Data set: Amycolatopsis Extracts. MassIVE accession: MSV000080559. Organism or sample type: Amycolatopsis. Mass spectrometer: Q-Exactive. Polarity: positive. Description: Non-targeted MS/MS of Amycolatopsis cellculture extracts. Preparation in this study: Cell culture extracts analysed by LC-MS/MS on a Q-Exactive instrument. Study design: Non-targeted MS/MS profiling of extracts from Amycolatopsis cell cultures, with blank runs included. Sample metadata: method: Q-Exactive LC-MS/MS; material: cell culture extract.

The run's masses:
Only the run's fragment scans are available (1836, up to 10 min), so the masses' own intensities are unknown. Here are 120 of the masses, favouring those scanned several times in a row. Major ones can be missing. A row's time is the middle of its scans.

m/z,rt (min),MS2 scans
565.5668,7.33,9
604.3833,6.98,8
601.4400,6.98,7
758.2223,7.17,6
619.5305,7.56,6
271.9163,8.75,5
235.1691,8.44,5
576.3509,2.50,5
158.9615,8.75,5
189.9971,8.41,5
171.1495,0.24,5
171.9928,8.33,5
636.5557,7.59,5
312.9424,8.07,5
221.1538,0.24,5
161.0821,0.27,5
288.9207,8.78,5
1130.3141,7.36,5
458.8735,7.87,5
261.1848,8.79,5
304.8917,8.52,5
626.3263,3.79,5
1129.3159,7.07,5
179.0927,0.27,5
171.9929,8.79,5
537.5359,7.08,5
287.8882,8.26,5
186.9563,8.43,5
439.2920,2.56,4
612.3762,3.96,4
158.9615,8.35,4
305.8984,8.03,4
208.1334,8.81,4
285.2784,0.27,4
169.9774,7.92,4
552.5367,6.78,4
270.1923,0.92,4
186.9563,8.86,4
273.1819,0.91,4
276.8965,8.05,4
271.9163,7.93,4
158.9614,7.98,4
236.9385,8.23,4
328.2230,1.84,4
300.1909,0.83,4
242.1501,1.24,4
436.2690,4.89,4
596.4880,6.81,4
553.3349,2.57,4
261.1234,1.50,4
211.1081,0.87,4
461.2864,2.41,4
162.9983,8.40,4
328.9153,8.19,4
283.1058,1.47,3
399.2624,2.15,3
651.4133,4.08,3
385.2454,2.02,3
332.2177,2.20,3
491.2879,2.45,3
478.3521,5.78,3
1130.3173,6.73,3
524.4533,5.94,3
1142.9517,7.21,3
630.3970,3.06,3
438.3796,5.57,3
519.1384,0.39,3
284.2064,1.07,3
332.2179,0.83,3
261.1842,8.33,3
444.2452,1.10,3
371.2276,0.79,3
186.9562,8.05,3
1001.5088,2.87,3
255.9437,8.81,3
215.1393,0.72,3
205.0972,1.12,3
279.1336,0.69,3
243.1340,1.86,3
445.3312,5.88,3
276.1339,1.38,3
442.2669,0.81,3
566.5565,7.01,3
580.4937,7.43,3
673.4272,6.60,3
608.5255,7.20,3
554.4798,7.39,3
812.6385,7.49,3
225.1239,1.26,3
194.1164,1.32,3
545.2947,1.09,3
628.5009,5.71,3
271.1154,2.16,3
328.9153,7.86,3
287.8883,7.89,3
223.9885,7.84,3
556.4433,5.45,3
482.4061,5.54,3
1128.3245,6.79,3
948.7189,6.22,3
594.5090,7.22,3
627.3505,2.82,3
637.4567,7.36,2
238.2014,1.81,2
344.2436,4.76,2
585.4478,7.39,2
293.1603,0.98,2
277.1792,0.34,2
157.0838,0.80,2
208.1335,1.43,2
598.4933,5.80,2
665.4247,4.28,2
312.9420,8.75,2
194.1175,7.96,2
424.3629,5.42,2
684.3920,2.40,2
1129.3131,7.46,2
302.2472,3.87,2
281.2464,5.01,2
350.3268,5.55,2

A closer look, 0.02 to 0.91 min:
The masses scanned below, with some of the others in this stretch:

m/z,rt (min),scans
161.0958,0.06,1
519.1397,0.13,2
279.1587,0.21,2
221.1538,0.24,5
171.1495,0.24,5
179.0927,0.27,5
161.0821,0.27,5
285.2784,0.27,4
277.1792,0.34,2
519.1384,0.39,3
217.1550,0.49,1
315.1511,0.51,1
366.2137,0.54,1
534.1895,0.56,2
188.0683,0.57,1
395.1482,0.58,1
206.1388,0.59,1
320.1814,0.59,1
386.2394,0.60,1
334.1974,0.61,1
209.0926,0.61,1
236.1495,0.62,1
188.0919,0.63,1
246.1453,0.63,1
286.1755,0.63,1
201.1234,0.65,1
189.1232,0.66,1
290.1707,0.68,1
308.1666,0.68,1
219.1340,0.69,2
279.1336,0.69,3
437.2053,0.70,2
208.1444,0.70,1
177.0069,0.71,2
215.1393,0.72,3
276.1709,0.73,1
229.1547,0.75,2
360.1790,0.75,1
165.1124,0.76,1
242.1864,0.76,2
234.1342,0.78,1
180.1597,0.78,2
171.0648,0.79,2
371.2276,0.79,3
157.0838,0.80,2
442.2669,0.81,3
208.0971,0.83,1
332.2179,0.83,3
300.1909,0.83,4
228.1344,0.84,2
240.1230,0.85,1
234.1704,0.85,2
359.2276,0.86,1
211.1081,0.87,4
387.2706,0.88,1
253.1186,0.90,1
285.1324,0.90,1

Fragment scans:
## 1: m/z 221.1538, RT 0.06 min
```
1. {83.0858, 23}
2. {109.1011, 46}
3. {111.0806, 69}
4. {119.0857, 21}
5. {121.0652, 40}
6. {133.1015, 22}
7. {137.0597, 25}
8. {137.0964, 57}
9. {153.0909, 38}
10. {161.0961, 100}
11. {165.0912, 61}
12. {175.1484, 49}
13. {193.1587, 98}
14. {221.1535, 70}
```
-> Fragments: 193.1587 C13H21O+, 165.0912 C10H13O2+, 161.0961 C11H13O+, 111.0806 C7H11O+. Ion formula C14H21O2+; adduct and structure open.

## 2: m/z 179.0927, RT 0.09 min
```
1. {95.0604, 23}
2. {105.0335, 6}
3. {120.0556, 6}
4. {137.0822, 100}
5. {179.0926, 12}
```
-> Fragments: 137.0822 C6H9N4+, 120.0556 C6H6N3+, 95.0604 C5H7N2+. Ion formula C8H11N4O+; adduct and structure open.

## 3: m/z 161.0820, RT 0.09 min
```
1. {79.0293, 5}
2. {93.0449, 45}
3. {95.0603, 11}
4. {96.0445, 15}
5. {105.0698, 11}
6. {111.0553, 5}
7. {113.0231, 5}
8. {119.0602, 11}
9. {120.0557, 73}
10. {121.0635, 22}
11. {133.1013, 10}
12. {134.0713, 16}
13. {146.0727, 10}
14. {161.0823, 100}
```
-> Peaks explained: 134.0713 C7H8N3+, 120.0557 C6H6N3+, 95.0603 C5H7N2+, 93.0449 C5H5N2+. Ion formula C8H9N4+; adduct and structure open.

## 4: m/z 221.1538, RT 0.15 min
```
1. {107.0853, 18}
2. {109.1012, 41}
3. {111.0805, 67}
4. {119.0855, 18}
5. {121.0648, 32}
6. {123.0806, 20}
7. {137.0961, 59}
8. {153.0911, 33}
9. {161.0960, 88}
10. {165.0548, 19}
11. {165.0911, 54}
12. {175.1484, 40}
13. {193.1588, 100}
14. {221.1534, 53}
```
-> Ion formula C14H21O2+; adduct and structure open.

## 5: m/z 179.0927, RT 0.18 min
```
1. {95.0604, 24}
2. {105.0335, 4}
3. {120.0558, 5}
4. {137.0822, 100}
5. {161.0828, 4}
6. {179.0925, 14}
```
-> Peaks explained: 161.0828 C8H9N4+, 137.0822 C6H9N4+, 120.0558 C6H6N3+, 95.0604 C5H7N2+. Ion formula C8H11N4O+; adduct and structure open.

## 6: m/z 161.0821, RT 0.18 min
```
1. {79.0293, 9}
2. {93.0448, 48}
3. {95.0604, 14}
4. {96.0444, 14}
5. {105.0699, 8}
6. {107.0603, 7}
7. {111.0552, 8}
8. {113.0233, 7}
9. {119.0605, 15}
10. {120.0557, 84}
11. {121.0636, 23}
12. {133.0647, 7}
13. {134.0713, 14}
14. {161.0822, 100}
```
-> Peaks explained: 120.0557 C6H6N3+, 119.0605 C7H7N2+, 93.0448 C5H5N2+. Ion formula C8H9N4+; adduct and structure open.

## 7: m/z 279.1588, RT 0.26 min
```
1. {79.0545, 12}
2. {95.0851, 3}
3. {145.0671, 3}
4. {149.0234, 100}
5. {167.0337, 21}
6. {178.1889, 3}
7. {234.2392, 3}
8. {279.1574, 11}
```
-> Peaks explained: 167.0337 C8H7O4+, 149.0234 C8H5O3+. Ion C16H23O4+, likely [M+H]+ of C16H22O4; structure open.

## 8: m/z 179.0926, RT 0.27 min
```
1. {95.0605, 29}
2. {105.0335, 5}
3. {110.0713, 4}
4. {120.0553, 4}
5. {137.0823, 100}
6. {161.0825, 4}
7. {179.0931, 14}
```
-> Fragments: 137.0823 C6H9N4+, 120.0553 C6H6N3+, 95.0605 C5H7N2+. Ion formula C8H11N4O+; adduct and structure open.

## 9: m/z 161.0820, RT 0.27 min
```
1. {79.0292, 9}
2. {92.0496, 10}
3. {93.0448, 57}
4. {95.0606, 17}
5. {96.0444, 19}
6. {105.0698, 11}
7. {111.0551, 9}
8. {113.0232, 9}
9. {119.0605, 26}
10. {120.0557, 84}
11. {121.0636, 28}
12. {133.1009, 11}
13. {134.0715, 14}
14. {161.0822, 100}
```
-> Ion formula C8H9N4+; adduct and structure open.

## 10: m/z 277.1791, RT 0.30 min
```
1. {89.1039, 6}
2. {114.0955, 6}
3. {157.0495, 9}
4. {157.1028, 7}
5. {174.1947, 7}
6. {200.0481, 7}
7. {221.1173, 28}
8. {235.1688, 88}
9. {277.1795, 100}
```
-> Precursor loses C2H2O to 235.1688, C4H8 to 221.1173. Peaks explained: 235.1688 C15H23O2+, 221.1173 C13H17O3+. Tentative composition C17H25O3+.

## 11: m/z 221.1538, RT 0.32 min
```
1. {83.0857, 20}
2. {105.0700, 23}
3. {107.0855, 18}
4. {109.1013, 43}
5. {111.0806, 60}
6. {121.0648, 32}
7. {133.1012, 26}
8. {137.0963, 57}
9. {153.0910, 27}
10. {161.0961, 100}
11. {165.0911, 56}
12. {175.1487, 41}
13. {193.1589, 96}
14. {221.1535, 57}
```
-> Assigned ions: 193.1589 C13H21O+, 161.0961 C11H13O+, 111.0806 C7H11O+. Ion formula C14H21O2+; adduct and structure open.

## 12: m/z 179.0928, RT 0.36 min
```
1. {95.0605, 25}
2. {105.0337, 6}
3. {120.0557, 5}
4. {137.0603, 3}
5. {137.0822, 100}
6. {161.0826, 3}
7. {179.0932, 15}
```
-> Assigned product ions: 137.0822 C6H9N4+, 120.0557 C6H6N3+, 95.0605 C5H7N2+. Ion formula C8H11N4O+; adduct and structure open.

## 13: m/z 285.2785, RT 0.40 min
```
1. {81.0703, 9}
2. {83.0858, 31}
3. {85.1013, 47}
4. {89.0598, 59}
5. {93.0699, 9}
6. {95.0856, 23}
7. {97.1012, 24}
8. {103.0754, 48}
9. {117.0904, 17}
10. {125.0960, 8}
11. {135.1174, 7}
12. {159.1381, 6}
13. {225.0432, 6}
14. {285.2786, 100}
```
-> Assigned ions: 103.0754 C5H11O2+, 97.1012 C7H13+, 85.1013 C6H13+, 83.0858 C6H11+. Tentatively stearic acid, CCCCCCCCCCCCCCCCCC(=O)O or a related isomer (C18H36O2, [M+H]+).

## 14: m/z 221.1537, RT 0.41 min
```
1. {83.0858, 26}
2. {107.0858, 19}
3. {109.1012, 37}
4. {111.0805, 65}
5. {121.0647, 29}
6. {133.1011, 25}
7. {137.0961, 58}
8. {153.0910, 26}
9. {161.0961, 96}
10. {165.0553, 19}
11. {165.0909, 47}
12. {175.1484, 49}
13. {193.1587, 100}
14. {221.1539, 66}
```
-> Ion formula C14H21O2+; adduct and structure open.

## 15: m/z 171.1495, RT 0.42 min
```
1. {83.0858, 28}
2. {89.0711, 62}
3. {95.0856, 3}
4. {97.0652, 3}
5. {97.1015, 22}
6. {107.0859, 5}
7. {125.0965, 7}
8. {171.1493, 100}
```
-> Assigned ions: 125.0965 C8H13O+, 97.1015 C7H13+, 89.0711 C3H9N2O+, 83.0858 C6H11+. Ion C9H19N2O+, likely [M+H]+ of C9H18N2O; structure open.
Ranked candidates for C9H18N2O [M+H]+:
- 3-Cyclohexyl-1,1-dimethylurea, CN(C)C(=O)NC1CCCCC1 (25%)
- 1-Cyclohexyl-3-ethylurea, CCNC(=O)NC1CCCCC1 (5%)
- none of these (70%)

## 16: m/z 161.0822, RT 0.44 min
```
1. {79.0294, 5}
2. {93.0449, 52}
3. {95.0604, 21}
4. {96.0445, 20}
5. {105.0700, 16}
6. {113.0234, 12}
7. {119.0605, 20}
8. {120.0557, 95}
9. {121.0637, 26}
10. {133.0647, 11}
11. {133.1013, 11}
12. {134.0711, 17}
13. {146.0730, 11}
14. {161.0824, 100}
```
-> Peaks explained: 134.0711 C7H8N3+, 120.0557 C6H6N3+, 119.0605 C7H7N2+, 95.0604 C5H7N2+, 93.0449 C5H5N2+, 79.0294 C4H3N2+. Ion formula C8H9N4+; adduct and structure open.

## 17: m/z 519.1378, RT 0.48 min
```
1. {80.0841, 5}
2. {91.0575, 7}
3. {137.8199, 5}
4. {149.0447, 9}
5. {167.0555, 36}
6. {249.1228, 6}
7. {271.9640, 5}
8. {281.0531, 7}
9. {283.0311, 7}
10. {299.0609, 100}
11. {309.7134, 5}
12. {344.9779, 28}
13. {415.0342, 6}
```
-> Reads as siloxane background ion.

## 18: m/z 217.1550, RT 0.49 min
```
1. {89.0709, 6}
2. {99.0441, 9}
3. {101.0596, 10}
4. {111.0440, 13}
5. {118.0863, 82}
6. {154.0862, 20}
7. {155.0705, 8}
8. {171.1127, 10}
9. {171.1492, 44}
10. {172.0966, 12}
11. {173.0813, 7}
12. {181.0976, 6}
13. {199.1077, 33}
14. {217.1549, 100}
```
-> Precursor loses C2H7N to 172.0966, CH2O2 to 171.1492, C2H6O to 171.1127. Ion C10H21N2O3+, likely [M+H]+ of C10H20N2O3; structure open.

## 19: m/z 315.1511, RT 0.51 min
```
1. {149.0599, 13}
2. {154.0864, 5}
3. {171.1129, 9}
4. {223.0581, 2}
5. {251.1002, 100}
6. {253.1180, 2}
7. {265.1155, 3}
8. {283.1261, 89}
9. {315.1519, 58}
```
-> Precursor loses CH4O to 283.1261. Fragments with one fitting formula: 171.1129 C8H15N2O2+. Formula: undetermined. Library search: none.

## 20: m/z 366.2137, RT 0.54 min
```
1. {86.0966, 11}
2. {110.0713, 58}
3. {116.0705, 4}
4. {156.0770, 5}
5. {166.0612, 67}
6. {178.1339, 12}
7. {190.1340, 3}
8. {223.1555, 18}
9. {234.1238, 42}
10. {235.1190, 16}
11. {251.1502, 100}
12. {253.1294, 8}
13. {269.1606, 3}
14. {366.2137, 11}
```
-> Assigned product ions: 251.1502 C12H19N4O2+, 166.0612 C7H8N3O2+, 110.0713 C5H8N3+. Tentatively CC(C)CC(N)C(=O)NC(Cc1cnc[nH]1)C(=O)N1CCCC1C(=O)O or a related isomer (C17H27N5O4, [M+H]+).
Ranked candidates for C17H27N5O4 [M+H]+:
- CC(C)CC(N)C(=O)NC(Cc1cnc[nH]1)C(=O)N1CCCC1C(=O)O (39%)
- CCC(C)C(N)C(=O)NC(Cc1cnc[nH]1)C(=O)N1CCCC1C(=O)O (17%)
- none of these (44%)

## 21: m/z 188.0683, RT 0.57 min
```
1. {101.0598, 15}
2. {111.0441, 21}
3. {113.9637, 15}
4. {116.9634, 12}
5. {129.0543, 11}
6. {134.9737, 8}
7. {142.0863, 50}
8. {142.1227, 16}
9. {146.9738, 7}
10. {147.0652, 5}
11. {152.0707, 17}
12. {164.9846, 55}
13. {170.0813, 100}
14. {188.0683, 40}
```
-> Ion formula C9H11NNaO2+; adduct and structure open. Another ion of the same compound would help confirm this. Much of the strong signal is not assigned to this ion.

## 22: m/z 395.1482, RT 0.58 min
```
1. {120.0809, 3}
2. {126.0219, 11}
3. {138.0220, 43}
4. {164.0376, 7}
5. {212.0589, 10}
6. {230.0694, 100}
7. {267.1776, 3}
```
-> Candidate ion formulas, none certain: C15H27N2O8S+ 0.77. Top candidate: [M+H]+ of C15H26N2O8S. If C15H27N2O8S+: assigned product ions: 230.0694 C6H16NO6S+, 212.0589 C6H14NO5S+, 138.0220 C3H8NO3S+, 126.0219 C2H8NO3S+. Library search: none.

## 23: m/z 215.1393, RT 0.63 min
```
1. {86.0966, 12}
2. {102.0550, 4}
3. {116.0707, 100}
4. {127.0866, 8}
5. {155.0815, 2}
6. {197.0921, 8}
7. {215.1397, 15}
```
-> Fragments: 127.0866 C6H11N2O+, 116.0707 C5H10NO2+, 86.0966 C5H12N+. Ion C10H19N2O3+, likely [M+H]+ of C10H18N2O3; structure open.

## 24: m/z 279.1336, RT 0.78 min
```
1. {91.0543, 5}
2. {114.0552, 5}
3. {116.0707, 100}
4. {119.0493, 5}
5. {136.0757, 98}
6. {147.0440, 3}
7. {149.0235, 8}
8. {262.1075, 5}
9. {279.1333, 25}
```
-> Fragment formulas: 262.1075 C14H16NO4+, 136.0757 C8H10NO+, 119.0493 C8H7O+, 116.0707 C5H10NO2+, 114.0552 C5H8NO2+, 91.0543 C7H7+. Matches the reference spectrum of tyrosyl-proline. Formula C14H18N2O4, ion [M+H]+, structure N1(C(=O)C(N)Cc2ccc(O)cc2)CCCC1C(=O)O.

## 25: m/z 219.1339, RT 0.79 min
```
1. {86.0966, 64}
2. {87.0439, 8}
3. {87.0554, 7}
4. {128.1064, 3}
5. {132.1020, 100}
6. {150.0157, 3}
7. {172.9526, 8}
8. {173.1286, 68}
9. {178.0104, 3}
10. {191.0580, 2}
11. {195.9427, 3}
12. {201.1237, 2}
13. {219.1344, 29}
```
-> Neutral losses: H2O (water) to 201.1237, CH2O2 (formic acid (or H2O + CO)) to 173.1286, C3H5NO2 (a serine residue) to 132.1020. Marker ions: 86.0966 leucine/isoleucine immonium. Formula C9H18N2O4, ion [M+H]+. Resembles Serylleucine (CC(C)CC(NC(=O)C(N)CO)C(=O)O) but not peak for peak; possibly an isomer.

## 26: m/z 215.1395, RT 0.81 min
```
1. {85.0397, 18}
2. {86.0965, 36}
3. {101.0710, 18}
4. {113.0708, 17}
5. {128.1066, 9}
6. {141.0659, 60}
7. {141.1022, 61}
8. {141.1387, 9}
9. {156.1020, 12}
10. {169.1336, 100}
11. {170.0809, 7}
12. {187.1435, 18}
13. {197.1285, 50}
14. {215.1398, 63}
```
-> Peaks explained: 169.1336 C9H17N2O+, 141.1022 C7H13N2O+, 141.0659 C6H9N2O2+. Ion C10H19N2O3+, likely [M+H]+ of C10H18N2O3; structure open.
Ranked candidates for C10H18N2O3 [M+H]+:
- CC(C)CC1NC(=O)C(C(C)O)NC1=O (20%)
- 3-butan-2-yl-6-(1-hydroxyethyl)piperazine-2,5-dione, CCC(C)C1NC(=O)C(C(C)O)NC1=O (in silico) (8%)
- none of these (72%)

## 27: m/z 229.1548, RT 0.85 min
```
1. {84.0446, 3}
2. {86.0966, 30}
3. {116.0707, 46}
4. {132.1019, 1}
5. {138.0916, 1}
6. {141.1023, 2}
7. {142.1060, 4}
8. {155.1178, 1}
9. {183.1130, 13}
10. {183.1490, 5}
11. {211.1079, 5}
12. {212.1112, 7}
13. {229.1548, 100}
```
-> Fragments: 116.0707 C5H10NO2+, 86.0966 C5H12N+. Ion C11H21N2O3+, likely [M+H]+ of C11H20N2O3; structure open.
Ranked candidates for C11H20N2O3 [M+H]+:
- Leucylproline, CC(C)CC(N)C(=O)N1CCCC1C(=O)O (5%)
- Pro-ile, CCC(C)C(NC(=O)C1CCCN1)C(=O)O (4%)
- H-Ile-Pro-OH, CCC(C)C(N)C(=O)N1CCCC1C(=O)O (4%)
- none of these (87%)

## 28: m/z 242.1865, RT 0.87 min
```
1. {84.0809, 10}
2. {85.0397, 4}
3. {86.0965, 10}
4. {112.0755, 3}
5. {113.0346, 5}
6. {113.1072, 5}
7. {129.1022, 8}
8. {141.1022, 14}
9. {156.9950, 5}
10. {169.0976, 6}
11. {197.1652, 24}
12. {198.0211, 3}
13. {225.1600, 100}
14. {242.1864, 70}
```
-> Peaks explained: 225.1600 C12H21N2O2+, 197.1652 C11H21N2O+, 141.1022 C7H13N2O+, 129.1022 C6H13N2O+, 86.0965 C5H12N+, 84.0809 C5H10N+. Ion C12H24N3O2+, likely [M+H]+ of C12H23N3O2; structure open.
Ranked candidates for C12H23N3O2 [M+H]+:
- 3-(4-aminobutyl)-6-(2-methylpropyl)piperazine-2,5-dione, CC(C)CC1NC(=O)C(CCCCN)NC1=O (40%)
- 3-(4-aminobutyl)-6-[(2S)-butan-2-yl]piperazine-2,5-dione, CCC(C)C1NC(=O)C(CCCCN)NC1=O (in silico) (10%)
- none of these (50%)

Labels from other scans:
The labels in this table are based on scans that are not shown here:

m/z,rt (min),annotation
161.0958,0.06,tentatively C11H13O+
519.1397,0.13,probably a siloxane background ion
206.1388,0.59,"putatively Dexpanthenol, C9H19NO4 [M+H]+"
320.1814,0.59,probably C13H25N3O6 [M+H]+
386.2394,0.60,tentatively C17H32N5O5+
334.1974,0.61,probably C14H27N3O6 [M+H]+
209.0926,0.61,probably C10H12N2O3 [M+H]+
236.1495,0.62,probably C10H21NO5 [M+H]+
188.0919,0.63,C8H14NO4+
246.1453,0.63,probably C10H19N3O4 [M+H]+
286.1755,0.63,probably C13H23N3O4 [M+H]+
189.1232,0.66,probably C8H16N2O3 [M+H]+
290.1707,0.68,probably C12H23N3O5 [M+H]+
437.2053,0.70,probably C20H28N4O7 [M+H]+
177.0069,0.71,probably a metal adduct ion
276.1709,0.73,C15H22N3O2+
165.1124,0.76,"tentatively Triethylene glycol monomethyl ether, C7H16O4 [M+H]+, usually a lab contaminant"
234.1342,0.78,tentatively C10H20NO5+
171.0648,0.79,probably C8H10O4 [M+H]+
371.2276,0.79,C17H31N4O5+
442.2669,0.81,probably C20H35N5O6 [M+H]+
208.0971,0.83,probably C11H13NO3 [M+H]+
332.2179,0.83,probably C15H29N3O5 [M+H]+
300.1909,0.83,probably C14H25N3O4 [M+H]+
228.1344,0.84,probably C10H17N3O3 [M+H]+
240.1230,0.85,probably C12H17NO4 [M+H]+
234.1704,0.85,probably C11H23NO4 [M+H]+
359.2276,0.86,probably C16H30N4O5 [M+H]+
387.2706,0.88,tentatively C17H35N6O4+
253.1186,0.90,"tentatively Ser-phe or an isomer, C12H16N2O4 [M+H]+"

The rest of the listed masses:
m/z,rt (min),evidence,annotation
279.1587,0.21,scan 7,probably C16H22O4 [M+H]+
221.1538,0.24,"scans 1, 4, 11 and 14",C14H21O2+
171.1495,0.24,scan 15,probably C9H18N2O [M+H]+
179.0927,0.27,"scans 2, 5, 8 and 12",C8H11N4O+
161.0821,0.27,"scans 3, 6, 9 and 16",C8H9N4+
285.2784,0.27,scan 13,"tentatively stearic acid or an isomer, C18H36O2 [M+H]+"
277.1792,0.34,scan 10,tentatively C17H25O3+
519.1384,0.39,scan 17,probably a siloxane background ion
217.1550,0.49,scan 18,probably C10H20N2O3 [M+H]+
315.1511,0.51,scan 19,not assigned
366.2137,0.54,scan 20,"tentatively CC(C)CC(N)C(=O)NC(Cc1cnc[nH]1)C(=O)N1CCCC1C(=O)O or an isomer, C17H27N5O4 [M+H]+"
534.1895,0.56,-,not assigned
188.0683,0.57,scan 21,probably C9H11NNaO2+ (the spectrum may be mixed)
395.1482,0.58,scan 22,not assigned
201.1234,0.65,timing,probably [M+H-H2O]+ of the molecule that gives 219.1340 (tentatively Serylleucine or an isomer)
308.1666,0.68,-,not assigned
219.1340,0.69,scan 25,"tentatively Serylleucine or an isomer, C9H18N2O4 [M+H]+"
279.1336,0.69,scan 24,"putatively tyrosyl-proline, C14H18N2O4 [M+H]+"
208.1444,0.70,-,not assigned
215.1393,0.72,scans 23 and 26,probably C10H18N2O3 [M+H]+
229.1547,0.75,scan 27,probably C11H20N2O3 [M+H]+
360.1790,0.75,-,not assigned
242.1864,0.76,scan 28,probably C12H23N3O2 [M+H]+
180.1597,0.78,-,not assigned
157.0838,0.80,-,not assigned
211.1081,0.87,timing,probably [M+H-NH3]+ of the molecule that gives 228.1344 (C10H17N3O3)
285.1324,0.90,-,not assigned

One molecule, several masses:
- At 0.69 min, 2 masses probably come from one molecule, tentatively Serylleucine or an isomer (C9H18N2O4): 219.1340 [M+H]+ and 201.1234 [M+H-H2O]+.
- At 0.84 min, 2 masses probably come from one molecule, C10H17N3O3: 228.1344 [M+H]+ and 211.1081 [M+H-NH3]+.